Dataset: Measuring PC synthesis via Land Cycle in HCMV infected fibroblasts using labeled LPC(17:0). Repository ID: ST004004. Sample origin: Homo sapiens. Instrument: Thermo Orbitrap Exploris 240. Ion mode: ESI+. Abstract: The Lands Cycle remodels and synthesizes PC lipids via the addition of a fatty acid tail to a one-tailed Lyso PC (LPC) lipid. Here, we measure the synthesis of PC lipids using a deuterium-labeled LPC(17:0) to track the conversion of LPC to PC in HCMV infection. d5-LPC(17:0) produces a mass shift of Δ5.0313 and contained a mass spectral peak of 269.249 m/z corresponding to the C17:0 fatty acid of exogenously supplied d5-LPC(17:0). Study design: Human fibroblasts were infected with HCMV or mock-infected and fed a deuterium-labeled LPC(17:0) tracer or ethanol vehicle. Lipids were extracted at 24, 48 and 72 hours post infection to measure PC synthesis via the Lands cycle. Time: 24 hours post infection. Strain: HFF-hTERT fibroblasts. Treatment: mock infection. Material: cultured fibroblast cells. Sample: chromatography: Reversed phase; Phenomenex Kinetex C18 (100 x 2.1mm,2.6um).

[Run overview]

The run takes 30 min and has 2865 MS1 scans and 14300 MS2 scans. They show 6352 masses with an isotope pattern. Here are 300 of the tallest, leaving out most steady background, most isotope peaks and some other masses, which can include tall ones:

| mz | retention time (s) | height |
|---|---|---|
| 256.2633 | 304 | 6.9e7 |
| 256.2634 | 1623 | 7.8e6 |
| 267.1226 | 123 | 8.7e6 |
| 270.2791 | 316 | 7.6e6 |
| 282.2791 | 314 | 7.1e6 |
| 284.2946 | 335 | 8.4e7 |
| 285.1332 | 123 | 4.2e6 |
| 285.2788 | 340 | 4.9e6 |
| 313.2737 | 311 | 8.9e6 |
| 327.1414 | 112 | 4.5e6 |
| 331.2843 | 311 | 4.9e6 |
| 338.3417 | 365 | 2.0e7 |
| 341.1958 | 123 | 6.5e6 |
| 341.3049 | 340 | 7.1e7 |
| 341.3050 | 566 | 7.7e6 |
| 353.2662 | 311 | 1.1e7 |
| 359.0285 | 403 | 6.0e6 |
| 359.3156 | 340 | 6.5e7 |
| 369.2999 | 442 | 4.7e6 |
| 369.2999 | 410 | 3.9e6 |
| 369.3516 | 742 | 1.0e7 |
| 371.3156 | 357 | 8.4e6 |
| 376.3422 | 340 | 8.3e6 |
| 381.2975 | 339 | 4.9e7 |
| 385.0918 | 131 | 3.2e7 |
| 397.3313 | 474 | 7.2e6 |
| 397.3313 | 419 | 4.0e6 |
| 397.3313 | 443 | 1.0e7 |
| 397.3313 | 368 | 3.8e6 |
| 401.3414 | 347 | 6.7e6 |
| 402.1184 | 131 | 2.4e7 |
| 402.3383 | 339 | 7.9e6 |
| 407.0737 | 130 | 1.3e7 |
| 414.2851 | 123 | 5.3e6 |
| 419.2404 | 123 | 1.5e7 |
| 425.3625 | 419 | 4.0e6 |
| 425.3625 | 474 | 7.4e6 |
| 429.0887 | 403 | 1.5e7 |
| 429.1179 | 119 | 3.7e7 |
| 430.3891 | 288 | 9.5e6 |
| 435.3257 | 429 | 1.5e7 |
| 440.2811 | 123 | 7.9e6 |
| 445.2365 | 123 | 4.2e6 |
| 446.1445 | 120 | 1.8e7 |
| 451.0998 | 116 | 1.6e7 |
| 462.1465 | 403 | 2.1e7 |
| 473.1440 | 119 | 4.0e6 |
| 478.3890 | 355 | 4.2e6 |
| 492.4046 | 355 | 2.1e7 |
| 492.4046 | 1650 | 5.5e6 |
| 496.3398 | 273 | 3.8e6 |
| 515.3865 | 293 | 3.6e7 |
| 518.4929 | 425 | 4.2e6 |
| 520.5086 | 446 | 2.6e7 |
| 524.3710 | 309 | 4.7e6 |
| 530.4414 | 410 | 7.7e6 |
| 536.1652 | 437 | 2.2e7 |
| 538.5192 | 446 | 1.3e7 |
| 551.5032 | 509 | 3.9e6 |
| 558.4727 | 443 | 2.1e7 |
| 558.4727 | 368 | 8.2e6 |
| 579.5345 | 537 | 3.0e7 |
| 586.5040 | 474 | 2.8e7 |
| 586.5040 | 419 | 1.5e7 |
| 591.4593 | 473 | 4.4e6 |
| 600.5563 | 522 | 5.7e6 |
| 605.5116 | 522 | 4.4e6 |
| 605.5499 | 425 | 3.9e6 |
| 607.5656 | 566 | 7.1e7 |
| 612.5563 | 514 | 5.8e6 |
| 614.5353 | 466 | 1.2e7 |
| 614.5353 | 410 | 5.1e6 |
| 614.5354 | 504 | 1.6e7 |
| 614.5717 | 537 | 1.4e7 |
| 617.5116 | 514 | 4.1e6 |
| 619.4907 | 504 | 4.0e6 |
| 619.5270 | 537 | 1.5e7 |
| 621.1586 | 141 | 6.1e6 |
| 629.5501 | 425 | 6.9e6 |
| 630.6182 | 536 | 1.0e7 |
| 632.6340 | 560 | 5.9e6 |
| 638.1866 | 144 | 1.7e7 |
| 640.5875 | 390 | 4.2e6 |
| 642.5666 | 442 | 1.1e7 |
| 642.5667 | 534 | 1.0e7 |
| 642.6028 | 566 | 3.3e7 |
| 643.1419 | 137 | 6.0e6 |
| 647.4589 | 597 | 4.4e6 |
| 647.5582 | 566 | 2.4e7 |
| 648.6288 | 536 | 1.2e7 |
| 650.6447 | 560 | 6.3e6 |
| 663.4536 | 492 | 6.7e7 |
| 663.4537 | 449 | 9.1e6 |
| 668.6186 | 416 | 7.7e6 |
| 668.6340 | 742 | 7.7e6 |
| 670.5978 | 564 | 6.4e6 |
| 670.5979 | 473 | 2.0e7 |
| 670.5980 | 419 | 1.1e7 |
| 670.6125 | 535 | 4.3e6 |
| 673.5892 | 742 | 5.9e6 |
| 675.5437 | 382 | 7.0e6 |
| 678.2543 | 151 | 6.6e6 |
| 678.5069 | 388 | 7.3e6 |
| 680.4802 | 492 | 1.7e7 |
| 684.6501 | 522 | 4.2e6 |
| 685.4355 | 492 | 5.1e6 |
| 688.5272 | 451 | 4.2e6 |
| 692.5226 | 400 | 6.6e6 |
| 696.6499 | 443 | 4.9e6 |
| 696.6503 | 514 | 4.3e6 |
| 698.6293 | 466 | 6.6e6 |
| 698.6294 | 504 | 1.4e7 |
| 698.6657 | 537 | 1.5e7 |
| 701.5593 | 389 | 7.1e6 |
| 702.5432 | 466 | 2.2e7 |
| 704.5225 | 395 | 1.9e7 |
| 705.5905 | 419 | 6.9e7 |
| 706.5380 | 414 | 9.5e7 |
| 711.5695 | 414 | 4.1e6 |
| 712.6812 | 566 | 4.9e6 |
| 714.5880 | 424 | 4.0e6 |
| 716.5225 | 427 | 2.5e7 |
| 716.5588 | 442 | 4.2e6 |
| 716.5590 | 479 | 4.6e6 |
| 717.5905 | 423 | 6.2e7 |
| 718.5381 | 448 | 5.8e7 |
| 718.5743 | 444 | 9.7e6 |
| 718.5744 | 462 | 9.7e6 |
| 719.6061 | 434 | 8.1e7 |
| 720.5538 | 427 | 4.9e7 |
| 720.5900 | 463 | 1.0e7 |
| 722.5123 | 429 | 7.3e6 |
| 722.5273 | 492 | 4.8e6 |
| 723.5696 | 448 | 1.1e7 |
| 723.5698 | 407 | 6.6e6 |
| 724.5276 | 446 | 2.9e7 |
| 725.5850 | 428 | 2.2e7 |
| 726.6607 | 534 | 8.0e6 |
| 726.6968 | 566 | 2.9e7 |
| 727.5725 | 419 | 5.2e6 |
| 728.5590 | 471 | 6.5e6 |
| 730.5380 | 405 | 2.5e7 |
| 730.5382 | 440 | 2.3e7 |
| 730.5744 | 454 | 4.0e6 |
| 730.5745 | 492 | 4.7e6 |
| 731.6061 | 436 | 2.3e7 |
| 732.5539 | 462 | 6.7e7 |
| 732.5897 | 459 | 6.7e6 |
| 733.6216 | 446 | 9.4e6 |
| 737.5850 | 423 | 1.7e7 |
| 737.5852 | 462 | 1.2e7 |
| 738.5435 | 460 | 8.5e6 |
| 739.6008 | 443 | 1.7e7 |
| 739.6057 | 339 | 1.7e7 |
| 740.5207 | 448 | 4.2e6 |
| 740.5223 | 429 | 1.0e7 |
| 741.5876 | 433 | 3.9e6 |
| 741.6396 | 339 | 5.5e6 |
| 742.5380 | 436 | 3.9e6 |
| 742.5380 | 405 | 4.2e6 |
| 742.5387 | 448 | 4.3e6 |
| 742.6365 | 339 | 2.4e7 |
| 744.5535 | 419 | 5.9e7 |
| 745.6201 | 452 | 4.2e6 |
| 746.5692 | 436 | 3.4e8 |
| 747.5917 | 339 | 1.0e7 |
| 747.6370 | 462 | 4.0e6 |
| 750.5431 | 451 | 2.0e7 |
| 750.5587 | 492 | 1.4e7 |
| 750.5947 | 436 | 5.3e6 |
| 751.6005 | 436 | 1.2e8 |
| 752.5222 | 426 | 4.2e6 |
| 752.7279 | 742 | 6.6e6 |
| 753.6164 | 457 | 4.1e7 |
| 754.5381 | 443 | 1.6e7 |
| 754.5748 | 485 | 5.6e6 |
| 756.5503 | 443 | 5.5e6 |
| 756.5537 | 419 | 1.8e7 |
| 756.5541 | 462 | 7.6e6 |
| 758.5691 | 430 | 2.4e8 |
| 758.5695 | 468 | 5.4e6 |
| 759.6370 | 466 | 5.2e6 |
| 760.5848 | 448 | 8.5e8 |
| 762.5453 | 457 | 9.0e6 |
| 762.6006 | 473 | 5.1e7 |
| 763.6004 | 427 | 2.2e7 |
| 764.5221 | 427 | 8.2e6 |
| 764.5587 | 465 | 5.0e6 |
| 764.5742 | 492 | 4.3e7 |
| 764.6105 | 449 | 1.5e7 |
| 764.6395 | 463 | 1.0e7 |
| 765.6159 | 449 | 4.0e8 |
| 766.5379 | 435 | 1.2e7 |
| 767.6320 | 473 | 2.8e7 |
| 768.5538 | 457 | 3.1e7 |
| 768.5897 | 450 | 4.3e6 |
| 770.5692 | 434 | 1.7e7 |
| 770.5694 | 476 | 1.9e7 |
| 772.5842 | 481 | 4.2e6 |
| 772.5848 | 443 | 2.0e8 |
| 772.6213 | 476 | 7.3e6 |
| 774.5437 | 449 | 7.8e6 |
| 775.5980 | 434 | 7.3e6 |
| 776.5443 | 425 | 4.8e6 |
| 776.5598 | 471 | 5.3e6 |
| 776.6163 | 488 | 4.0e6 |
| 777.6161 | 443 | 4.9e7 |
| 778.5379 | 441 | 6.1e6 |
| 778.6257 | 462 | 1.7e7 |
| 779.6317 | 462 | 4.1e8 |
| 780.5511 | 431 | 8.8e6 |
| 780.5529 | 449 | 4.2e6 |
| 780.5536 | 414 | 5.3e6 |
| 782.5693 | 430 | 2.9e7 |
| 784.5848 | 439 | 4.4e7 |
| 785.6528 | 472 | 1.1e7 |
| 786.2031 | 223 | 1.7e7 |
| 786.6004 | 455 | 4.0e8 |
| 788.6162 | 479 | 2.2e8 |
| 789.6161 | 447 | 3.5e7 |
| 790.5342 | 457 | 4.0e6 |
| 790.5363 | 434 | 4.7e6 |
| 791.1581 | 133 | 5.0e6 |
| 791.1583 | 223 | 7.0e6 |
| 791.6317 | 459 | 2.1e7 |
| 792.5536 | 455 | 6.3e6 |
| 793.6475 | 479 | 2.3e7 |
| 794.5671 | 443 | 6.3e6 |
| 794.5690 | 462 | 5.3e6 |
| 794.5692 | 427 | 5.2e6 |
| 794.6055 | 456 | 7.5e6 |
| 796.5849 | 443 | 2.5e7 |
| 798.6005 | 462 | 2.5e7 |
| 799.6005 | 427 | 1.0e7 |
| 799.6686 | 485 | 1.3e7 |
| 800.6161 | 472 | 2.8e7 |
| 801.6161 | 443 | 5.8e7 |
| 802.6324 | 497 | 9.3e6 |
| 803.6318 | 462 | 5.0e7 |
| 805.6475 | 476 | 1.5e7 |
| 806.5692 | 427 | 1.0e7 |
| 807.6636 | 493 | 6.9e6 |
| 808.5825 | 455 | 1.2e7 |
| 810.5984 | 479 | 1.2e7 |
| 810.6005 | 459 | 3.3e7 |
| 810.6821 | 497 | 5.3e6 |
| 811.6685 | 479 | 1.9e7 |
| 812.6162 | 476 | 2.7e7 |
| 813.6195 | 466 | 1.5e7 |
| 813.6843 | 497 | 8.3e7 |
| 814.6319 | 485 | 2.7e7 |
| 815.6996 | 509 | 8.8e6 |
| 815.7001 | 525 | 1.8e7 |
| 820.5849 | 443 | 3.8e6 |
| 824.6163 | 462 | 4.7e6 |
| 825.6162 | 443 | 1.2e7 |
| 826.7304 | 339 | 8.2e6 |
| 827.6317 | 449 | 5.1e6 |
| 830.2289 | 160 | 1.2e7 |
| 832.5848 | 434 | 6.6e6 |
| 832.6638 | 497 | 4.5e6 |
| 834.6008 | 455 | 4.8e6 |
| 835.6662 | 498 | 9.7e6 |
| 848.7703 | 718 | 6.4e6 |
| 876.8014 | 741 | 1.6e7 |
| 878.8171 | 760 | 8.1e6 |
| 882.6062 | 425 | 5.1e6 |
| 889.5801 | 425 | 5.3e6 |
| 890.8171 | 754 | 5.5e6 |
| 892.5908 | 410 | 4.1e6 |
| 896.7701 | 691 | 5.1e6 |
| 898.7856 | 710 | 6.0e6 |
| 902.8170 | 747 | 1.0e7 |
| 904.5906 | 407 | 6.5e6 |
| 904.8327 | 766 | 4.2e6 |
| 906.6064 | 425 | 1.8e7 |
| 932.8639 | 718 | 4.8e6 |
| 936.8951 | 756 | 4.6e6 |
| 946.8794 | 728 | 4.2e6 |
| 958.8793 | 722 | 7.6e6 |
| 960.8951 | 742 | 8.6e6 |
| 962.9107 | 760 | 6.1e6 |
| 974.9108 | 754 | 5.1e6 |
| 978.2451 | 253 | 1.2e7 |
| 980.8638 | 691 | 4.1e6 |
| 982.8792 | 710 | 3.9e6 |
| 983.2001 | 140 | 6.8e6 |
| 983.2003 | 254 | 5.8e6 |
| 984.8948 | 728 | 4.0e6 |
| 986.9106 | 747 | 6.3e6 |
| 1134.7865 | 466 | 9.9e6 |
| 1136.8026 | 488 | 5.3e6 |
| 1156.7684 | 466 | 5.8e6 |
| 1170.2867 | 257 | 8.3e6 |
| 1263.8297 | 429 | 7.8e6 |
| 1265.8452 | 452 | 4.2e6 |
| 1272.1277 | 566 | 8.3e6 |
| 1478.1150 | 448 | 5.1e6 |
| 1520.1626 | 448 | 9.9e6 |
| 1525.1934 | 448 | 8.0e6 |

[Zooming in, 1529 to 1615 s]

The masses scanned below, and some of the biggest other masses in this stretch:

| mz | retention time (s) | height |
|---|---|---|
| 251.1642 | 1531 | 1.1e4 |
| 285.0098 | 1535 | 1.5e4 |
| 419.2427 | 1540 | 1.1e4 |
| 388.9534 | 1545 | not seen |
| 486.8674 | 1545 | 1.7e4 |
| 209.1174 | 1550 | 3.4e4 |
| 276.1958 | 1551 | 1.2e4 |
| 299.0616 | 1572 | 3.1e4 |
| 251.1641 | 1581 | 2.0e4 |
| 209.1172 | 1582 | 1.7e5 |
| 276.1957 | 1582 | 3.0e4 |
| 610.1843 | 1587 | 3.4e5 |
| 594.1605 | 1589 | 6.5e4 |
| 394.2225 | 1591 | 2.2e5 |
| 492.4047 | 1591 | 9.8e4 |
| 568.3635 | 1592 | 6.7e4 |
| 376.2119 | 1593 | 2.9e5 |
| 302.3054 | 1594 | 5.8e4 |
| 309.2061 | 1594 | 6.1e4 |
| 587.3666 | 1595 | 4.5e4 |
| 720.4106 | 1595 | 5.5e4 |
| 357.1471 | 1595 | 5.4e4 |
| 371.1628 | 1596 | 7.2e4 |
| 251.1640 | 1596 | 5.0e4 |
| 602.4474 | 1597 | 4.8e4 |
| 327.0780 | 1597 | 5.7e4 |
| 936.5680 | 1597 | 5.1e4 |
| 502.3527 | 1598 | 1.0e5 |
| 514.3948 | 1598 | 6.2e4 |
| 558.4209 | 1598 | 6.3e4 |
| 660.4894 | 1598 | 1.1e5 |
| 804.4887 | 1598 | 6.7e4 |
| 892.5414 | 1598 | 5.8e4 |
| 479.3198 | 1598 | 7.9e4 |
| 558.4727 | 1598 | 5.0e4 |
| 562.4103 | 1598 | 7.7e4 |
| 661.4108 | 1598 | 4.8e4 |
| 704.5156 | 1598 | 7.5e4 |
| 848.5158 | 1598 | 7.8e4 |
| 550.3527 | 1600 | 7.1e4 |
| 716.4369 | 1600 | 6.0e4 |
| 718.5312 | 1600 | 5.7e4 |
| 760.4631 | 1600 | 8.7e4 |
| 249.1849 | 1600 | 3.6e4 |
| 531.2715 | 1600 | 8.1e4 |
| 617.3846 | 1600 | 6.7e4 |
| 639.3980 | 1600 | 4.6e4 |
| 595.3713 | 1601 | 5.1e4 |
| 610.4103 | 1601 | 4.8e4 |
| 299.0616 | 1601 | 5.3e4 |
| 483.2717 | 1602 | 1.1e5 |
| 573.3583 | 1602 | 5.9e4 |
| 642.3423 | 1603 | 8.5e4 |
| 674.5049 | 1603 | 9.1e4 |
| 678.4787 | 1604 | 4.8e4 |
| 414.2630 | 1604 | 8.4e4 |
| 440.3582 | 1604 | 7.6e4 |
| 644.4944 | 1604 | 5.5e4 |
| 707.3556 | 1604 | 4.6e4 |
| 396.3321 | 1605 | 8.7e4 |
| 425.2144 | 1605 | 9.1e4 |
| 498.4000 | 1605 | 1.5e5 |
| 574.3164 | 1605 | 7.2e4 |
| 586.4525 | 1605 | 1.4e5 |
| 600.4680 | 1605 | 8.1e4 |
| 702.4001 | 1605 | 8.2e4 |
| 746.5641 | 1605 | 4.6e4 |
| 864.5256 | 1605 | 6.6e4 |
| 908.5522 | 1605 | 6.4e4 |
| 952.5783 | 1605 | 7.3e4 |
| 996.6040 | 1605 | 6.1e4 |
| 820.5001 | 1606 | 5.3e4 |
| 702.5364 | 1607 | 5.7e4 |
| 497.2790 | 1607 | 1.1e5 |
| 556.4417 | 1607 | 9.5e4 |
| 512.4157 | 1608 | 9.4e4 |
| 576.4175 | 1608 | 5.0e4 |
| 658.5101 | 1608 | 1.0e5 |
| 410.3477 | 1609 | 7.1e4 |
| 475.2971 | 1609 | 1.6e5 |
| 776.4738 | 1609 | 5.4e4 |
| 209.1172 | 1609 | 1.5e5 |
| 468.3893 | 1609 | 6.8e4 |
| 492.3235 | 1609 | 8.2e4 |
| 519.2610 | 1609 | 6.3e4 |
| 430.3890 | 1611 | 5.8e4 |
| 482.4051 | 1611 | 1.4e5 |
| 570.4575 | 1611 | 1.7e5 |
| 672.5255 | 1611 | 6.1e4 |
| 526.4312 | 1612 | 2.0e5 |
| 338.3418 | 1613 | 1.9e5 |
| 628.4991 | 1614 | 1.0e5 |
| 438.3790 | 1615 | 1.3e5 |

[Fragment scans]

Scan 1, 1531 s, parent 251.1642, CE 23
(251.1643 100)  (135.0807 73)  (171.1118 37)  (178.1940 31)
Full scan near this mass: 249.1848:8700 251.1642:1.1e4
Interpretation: The ion is C15H23O3+. Estimated probability 0.91.
Annotated peaks:
251.1643 C15H23O3+ precursor
135.0807 C9H11O+

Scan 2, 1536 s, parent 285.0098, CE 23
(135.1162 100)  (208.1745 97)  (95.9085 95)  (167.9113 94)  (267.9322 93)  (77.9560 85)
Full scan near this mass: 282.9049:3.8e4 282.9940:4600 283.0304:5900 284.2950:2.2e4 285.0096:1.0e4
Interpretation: Reads as inorganic or metal-containing ion. Estimated probability 0.65.

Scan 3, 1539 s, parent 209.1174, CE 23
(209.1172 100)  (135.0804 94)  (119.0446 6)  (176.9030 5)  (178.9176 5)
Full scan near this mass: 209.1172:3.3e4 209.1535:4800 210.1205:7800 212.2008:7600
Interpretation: The ion is C12H17O3+. Estimated probability 0.93.
Annotated peaks:
209.1172 C12H17O3+ precursor
135.0804 C9H11O+ (C3H6O2 lost)

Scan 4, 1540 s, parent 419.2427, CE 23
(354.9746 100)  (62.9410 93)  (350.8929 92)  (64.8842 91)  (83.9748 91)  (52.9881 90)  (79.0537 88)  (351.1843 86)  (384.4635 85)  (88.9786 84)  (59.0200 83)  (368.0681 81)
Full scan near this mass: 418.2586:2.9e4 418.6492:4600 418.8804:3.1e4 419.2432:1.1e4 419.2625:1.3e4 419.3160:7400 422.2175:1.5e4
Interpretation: Best ion formula, uncertain: C24H35O6+. Another ion of the same compound would help confirm this. Much of the strong signal is not assigned to this ion. The spectrum may be mixed.

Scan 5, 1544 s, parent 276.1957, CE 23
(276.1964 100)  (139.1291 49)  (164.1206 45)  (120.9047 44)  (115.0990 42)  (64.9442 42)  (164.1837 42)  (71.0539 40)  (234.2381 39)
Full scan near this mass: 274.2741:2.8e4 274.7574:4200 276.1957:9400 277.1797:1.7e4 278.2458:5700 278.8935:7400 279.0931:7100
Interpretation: The ion is C17H26NO2+. This scan alone may not settle the call. Much of the strong signal is not assigned to this ion.

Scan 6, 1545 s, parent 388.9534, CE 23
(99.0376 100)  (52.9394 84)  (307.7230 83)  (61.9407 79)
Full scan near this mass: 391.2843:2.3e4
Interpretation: Reads as inorganic or metal-containing ion. Estimated probability 0.65.

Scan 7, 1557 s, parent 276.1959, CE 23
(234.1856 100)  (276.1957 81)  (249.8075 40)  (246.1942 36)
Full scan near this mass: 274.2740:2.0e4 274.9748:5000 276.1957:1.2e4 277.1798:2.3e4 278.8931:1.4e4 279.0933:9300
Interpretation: The ion is C17H26NO2+. Estimated probability 0.91.
Annotated peaks:
276.1957 C17H26NO2+ precursor
234.1856 C15H24NO+ (C2H2O lost)

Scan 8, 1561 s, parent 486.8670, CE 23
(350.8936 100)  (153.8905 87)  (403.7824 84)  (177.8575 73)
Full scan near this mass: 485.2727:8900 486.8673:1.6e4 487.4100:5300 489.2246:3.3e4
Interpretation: Reads as inorganic or metal-containing ion. Estimated probability 0.65.

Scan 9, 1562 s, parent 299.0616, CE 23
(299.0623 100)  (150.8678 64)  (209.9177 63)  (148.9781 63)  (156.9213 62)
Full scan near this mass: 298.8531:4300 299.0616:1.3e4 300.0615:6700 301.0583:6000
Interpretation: Reads as inorganic or metal-containing ion. Estimated probability 0.65.

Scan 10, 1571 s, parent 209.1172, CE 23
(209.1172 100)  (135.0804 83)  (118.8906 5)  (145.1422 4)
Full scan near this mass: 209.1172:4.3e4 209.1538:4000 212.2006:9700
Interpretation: The ion is C12H17O3+. Estimated probability 0.98.
Annotated peaks:
209.1172 C12H17O3+ precursor
135.0804 C9H11O+ (C3H6O2 lost)

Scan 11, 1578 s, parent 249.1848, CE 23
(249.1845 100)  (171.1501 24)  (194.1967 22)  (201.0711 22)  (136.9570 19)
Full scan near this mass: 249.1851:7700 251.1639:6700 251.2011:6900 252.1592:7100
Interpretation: Best ion formula, uncertain: C16H25O2+.

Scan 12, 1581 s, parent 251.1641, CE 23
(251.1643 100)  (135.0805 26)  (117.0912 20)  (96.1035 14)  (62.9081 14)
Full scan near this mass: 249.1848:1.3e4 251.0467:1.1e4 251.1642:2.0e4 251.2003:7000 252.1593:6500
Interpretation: The ion is C15H23O3+. Estimated probability 0.92.
Annotated peaks:
251.1643 C15H23O3+ precursor
135.0805 C9H11O+
117.0912 C6H13O2+

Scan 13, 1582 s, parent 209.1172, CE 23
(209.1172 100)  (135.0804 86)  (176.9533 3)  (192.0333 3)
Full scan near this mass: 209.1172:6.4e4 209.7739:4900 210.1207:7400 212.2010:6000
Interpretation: The ion is C12H17O3+. Estimated probability 0.98.
Annotated peaks:
209.1172 C12H17O3+ precursor
135.0804 C9H11O+ (C3H6O2 lost)

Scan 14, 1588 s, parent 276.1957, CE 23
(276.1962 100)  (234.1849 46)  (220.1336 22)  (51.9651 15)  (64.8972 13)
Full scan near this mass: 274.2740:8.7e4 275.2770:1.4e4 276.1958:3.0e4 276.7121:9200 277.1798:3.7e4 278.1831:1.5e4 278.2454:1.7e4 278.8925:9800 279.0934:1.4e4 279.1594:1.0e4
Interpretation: The ion is C17H26NO2+. Estimated probability 0.94.
Annotated peaks:
276.1962 C17H26NO2+ precursor
234.1849 C15H24NO+ (C2H2O lost)
220.1336 C13H18NO2+ (C4H8 lost)

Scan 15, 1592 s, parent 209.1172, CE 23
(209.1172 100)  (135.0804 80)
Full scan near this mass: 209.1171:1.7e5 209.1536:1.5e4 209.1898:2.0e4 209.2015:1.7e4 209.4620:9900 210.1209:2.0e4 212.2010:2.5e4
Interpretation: The ion is C12H17O3+. Estimated probability 0.98.
Annotated peaks:
209.1172 C12H17O3+ precursor
135.0804 C9H11O+ (C3H6O2 lost)

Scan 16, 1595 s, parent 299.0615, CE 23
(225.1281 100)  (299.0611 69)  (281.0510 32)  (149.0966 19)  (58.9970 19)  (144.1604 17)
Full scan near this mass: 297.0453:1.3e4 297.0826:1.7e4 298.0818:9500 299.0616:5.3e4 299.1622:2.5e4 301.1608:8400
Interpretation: Best ion formula, uncertain: C20H12OP+. Possibly formed in the source.

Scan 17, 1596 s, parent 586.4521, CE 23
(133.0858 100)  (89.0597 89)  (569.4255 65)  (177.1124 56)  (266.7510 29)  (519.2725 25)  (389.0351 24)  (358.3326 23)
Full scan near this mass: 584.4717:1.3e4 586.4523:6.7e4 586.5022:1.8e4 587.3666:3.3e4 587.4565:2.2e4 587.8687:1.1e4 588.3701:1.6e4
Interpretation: Likely formula C29H60O10 ([M+NH4]+, ion C29H64NO10+). Estimated probability 0.93. Class: Organooxygen compounds.
Ranked candidates for C29H60O10 [M+NH4]+:
CCCCCCCCCCCOCCOCCOCCOCCOCCOCCOCCOCCOCCO, p=0.45
other, p=0.55
Annotated peaks:
569.4255 C29H61O10+ (NH3 lost)
177.1124 C8H17O4+
133.0858 C6H13O3+
89.0597 C4H9O2+

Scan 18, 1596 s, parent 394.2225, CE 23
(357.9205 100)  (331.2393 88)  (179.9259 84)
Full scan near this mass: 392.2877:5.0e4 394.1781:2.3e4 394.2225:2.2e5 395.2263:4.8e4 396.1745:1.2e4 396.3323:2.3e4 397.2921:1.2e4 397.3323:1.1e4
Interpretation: Best ion formula, uncertain: C21H32NO6+. Another ion of the same compound would help confirm this. Much of the strong signal is not assigned to this ion.

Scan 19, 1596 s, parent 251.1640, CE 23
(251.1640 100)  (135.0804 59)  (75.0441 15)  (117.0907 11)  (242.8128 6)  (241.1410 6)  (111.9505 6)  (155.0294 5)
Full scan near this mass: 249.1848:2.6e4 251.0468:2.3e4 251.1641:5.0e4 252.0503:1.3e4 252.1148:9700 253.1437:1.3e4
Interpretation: The ion is C15H23O3+. Estimated probability 1.00.
Annotated peaks:
251.1640 C15H23O3+ precursor
135.0804 C9H11O+
117.0907 C6H13O2+
75.0441 C3H7O2+

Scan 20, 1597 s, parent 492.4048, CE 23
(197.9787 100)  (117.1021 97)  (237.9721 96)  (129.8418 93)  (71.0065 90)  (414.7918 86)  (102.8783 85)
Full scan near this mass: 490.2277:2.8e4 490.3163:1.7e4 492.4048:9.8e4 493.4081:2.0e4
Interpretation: Best ion formula, uncertain: C30H54NO4+. This scan alone may not settle the call. Much of the strong signal is not assigned to this ion.

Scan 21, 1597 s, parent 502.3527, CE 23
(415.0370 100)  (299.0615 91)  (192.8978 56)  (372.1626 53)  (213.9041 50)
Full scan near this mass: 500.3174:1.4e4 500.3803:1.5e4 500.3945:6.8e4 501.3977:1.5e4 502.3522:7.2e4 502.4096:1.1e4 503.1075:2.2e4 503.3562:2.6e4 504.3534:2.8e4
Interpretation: Reads as siloxane background ion. This scan alone may not settle the call. Estimated probability 0.93.

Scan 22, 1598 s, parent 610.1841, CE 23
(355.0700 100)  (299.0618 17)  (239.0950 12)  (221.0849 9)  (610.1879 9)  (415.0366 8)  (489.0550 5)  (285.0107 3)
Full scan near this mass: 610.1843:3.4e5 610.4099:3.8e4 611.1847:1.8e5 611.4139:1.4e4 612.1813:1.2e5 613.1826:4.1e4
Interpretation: Reads as siloxane background ion. Estimated probability 0.95.

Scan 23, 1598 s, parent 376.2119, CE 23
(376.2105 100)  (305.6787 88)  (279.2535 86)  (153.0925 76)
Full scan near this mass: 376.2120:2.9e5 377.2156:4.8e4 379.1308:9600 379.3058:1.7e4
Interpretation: Best ion formula, uncertain: C21H30NO5+. Another ion of the same compound would help confirm this.

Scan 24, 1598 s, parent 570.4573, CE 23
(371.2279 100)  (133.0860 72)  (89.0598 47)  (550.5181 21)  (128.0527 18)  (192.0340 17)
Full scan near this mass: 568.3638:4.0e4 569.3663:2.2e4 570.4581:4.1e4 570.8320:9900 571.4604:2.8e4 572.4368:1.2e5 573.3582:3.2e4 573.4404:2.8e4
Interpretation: Likely formula C29H60O9 ([M+NH4]+, ion C29H64NO9+). This scan alone may not settle the call. Estimated probability 0.89.
Ranked candidates for C29H60O9 [M+NH4]+:
CCCCCCCCCCCC(C)OCCOCCOCCOCCOCCOCCOCCOCCO, p=0.19
CCCCCCCCCCCCCOCCOCCOCCOCCOCCOCCOCCOCCO, p=0.05
other, p=0.76
Annotated peaks:
371.2279 C16H35O9+
133.0860 C6H13O3+
89.0598 C4H9O2+

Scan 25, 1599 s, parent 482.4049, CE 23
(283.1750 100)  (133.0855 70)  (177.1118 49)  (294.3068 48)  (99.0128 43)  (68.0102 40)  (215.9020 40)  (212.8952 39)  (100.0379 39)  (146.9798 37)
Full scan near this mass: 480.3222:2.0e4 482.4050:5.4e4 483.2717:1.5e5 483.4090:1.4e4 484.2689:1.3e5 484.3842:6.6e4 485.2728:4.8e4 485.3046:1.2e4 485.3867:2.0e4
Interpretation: The ion is C25H56NO7+. This scan alone may not settle the call.

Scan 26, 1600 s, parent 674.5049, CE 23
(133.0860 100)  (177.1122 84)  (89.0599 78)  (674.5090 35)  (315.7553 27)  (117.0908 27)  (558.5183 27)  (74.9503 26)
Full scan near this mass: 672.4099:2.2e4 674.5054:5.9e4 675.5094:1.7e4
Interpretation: Likely formula C33H68O12 ([M+NH4]+, ion C33H72NO12+). Estimated probability 0.92. Class: Organooxygen compounds.
Ranked candidates for C33H68O12 [M+NH4]+:
CCCCCCCCCCCOCCOCCOCCOCCOCCOCCOCCOCCOCCOCCOCCO, p=0.51
other, p=0.49
Annotated peaks:
674.5090 C33H72NO12+ precursor
177.1122 C8H17O4+
133.0860 C6H13O3+
117.0908 C6H13O2+
89.0599 C4H9O2+

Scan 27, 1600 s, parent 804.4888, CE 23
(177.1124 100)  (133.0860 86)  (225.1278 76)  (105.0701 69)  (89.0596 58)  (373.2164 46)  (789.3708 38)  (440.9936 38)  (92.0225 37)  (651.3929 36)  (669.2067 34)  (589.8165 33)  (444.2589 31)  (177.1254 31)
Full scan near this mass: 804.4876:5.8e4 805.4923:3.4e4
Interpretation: Best ion formula, uncertain: C44H70NO12+. Estimated probability 0.59.
Annotated peaks:
444.2589 C22H38NO8+
373.2164 C26H29O2+
225.1278 C16H17O+
105.0701 C8H9+

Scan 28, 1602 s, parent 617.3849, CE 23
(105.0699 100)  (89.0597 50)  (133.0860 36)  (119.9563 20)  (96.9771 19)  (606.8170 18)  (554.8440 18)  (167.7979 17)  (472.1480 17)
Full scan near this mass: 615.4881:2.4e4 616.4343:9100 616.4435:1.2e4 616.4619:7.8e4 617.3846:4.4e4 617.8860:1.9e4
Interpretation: Not annotated.

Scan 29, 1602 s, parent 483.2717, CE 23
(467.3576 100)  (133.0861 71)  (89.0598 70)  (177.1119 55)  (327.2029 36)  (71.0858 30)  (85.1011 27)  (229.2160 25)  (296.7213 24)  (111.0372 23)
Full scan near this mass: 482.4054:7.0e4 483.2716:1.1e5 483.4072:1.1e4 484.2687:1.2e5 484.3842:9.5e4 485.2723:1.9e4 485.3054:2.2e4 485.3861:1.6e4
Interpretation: Unassigned.

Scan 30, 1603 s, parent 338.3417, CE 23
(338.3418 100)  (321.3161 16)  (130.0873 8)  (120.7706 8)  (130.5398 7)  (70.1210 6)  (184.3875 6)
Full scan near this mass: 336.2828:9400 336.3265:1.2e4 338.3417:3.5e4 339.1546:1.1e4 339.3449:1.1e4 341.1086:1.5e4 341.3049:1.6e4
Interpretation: The ion is C22H44NO+. This scan alone may not settle the call.

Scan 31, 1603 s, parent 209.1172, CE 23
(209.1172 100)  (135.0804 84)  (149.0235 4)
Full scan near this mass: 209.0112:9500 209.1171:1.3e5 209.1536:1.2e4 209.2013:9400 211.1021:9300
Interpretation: The ion is C12H17O3+. Estimated probability 0.97.
Annotated peaks:
209.1172 C12H17O3+ precursor
135.0804 C9H11O+ (C3H6O2 lost)

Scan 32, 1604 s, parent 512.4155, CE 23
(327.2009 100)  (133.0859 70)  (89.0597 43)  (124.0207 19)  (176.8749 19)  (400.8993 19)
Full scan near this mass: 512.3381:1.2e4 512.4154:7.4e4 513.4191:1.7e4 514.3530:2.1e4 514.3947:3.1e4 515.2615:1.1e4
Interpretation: Likely formula C26H54O8 ([M+NH4]+, ion C26H58NO8+). Estimated probability 0.91. Class: Organooxygen compounds.
Annotated peaks:
327.2009 C14H31O8+
133.0859 C6H13O3+
89.0597 C4H9O2+

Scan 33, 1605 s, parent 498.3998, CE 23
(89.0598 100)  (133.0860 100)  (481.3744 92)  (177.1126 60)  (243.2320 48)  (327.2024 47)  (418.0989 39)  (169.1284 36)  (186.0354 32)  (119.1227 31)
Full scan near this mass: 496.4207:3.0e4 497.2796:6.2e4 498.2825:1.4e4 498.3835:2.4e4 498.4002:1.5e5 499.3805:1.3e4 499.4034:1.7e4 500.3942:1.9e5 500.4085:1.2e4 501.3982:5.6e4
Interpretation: Likely formula C25H52O8 ([M+NH4]+, ion C25H56NO8+). Estimated probability 0.93. Class: Organooxygen compounds.
Ranked candidates for C25H52O8 [M+NH4]+:
CCCCCCCCCCCOCCOCCOCCOCCOCCOCCOCCO, p=0.51
other, p=0.49
Annotated peaks:
481.3744 C25H53O8+ (NH3 lost)
243.2320 C15H31O2+
177.1126 C8H17O4+
133.0860 C6H13O3+
89.0598 C4H9O2+

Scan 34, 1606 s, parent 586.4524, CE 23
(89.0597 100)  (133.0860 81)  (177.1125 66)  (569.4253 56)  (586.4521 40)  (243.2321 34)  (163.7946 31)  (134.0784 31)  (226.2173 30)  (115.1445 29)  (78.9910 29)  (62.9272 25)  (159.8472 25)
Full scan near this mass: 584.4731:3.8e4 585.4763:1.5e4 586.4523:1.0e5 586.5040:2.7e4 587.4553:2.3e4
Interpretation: The ion is C29H64NO10+. Estimated probability 1.00. Class: Organooxygen compounds.
Annotated peaks:
586.4521 C29H64NO10+ precursor
569.4253 C29H61O10+ (NH3 lost)
243.2321 C15H31O2+
226.2173 C14H28NO+
177.1125 C8H17O4+
133.0860 C6H13O3+
89.0597 C4H9O2+

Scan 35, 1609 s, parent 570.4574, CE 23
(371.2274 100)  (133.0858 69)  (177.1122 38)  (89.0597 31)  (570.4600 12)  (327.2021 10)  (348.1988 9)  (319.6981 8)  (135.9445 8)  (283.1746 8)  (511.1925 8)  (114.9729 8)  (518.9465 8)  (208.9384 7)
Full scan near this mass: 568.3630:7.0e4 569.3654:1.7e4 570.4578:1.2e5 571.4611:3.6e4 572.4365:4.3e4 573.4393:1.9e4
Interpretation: Likely formula C29H60O9 ([M+NH4]+, ion C29H64NO9+). Estimated probability 0.91.
Ranked candidates for C29H60O9 [M+NH4]+:
CCCCCCCCCCCC(C)OCCOCCOCCOCCOCCOCCOCCOCCO, p=0.23
CCCCCCCCCCCCCOCCOCCOCCOCCOCCOCCOCCOCCO, p=0.06
CCCCCCC(CCCCCC)OCCOCCOCCOCCOCCOCCOCCOCCO (in silico), p=0.03
other, p=0.68
Annotated peaks:
570.4600 C29H64NO9+ precursor
371.2274 C16H35O9+
327.2021 C14H31O8+
283.1746 C12H27O7+
177.1122 C8H17O4+
133.0858 C6H13O3+
89.0597 C4H9O2+

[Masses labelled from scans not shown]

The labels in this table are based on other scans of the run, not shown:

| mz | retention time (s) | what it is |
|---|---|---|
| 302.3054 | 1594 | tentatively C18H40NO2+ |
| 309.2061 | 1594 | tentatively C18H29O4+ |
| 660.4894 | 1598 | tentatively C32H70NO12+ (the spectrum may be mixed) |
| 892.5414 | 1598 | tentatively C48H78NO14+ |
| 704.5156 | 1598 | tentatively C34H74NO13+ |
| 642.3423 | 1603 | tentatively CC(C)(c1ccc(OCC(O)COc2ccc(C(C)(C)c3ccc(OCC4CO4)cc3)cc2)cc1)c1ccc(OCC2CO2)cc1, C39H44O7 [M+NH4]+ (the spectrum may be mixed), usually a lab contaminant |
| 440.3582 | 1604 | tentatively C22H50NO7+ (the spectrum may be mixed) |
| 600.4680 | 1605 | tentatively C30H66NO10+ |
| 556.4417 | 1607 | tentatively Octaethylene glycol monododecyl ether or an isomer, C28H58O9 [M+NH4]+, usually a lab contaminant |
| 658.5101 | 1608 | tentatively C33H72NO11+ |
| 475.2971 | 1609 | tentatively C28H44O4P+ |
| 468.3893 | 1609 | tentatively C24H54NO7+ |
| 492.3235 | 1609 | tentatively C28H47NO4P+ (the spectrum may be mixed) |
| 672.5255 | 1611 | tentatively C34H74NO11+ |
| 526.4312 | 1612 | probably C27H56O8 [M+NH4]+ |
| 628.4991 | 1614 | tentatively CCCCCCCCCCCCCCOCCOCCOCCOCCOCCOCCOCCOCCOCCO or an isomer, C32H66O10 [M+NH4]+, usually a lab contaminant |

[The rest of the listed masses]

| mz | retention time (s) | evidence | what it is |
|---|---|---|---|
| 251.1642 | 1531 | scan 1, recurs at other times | C15H23O3+ (perhaps background, or a peak's tail) |
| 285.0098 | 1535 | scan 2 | probably an inorganic or metal-containing ion |
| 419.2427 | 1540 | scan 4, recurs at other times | tentatively C24H35O6+ (the spectrum may be mixed) (perhaps background, or a peak's tail) |
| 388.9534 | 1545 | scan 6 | probably an inorganic or metal-containing ion (not in the survey scan, so doubtful) |
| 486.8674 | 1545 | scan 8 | probably an inorganic or metal-containing ion |
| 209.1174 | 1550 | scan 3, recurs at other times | C12H17O3+ (perhaps background, or a peak's tail) |
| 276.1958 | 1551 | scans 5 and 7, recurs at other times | probably C17H26NO2+ (the spectrum may be mixed) (perhaps background, or a peak's tail) |
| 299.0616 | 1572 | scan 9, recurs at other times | probably an inorganic or metal-containing ion (perhaps background, or a peak's tail) |
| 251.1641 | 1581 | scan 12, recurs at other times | C15H23O3+ (perhaps background, or a peak's tail) |
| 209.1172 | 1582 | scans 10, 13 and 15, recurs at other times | C12H17O3+ (perhaps background, or a peak's tail) |
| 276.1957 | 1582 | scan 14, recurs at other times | C17H26NO2+ (perhaps background, or a peak's tail) |
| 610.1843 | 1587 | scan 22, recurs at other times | probably a siloxane background ion (perhaps background, or a peak's tail) |
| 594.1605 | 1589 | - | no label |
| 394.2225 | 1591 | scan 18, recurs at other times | tentatively C21H32NO6+ (the spectrum may be mixed) (perhaps background, or a peak's tail) |
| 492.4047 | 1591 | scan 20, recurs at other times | tentatively C30H54NO4+ (the spectrum may be mixed) (perhaps background, or a peak's tail) |
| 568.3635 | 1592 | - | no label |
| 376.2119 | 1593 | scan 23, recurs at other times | tentatively C21H30NO5+ (perhaps background, or a peak's tail) |
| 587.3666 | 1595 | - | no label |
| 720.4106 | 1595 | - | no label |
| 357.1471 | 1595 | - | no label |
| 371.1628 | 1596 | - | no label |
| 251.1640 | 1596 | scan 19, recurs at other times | C15H23O3+ (perhaps background, or a peak's tail) |
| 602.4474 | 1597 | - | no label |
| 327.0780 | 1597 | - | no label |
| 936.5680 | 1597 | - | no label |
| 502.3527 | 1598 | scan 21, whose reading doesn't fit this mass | no label |
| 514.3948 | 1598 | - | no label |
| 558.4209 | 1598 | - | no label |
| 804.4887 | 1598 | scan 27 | tentatively C44H70NO12+ |
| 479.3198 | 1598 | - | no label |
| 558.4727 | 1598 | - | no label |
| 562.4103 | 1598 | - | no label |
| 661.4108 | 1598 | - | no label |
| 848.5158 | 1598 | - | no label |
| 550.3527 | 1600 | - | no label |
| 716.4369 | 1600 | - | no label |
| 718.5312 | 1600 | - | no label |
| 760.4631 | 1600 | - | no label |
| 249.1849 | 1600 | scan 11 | tentatively C16H25O2+ |
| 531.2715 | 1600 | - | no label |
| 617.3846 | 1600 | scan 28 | no label |
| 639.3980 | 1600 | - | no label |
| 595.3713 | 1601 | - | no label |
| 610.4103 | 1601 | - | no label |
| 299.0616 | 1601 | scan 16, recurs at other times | tentatively C20H12OP+ (perhaps background, or a peak's tail) |
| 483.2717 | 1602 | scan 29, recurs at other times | no label (perhaps background, or a peak's tail) |
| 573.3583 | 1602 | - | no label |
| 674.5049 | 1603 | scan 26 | probably C33H68O12 [M+NH4]+ |
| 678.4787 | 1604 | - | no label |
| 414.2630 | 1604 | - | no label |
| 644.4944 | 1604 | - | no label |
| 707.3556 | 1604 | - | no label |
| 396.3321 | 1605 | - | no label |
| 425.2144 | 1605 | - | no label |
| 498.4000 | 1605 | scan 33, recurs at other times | probably C25H52O8 [M+NH4]+ (perhaps background, or a peak's tail) |
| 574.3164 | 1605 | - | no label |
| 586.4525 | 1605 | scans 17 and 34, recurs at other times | probably C29H60O10 [M+NH4]+ (perhaps background, or a peak's tail) |
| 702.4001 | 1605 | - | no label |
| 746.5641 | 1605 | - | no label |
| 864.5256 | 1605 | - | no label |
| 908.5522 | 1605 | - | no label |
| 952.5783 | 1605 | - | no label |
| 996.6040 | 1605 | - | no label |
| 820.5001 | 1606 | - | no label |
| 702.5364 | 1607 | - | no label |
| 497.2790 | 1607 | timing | probably [M+Na]+ of the molecule that gives 475.2971 (tentatively C28H43O4P) |
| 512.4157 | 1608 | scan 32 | probably C26H54O8 [M+NH4]+ |
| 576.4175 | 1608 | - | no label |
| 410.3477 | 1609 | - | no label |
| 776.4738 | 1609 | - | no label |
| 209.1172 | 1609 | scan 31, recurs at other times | C12H17O3+ (perhaps background, or a peak's tail) |
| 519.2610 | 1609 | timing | probably [M+2Na-H]+ of the molecule that gives 475.2971 (tentatively C28H43O4P) |
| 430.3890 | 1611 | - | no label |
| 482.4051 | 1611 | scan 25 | probably C25H56NO7+ |
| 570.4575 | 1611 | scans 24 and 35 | probably C29H60O9 [M+NH4]+ |
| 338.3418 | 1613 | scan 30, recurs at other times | probably C22H44NO+ (perhaps background, or a peak's tail) |
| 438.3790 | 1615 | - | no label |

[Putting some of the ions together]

- At 1609 s, 3 masses probably come from one molecule, C28H43O4P: 475.2971 [M+H]+, 497.2790 [M+Na]+ and 519.2610 [M+2Na-H]+.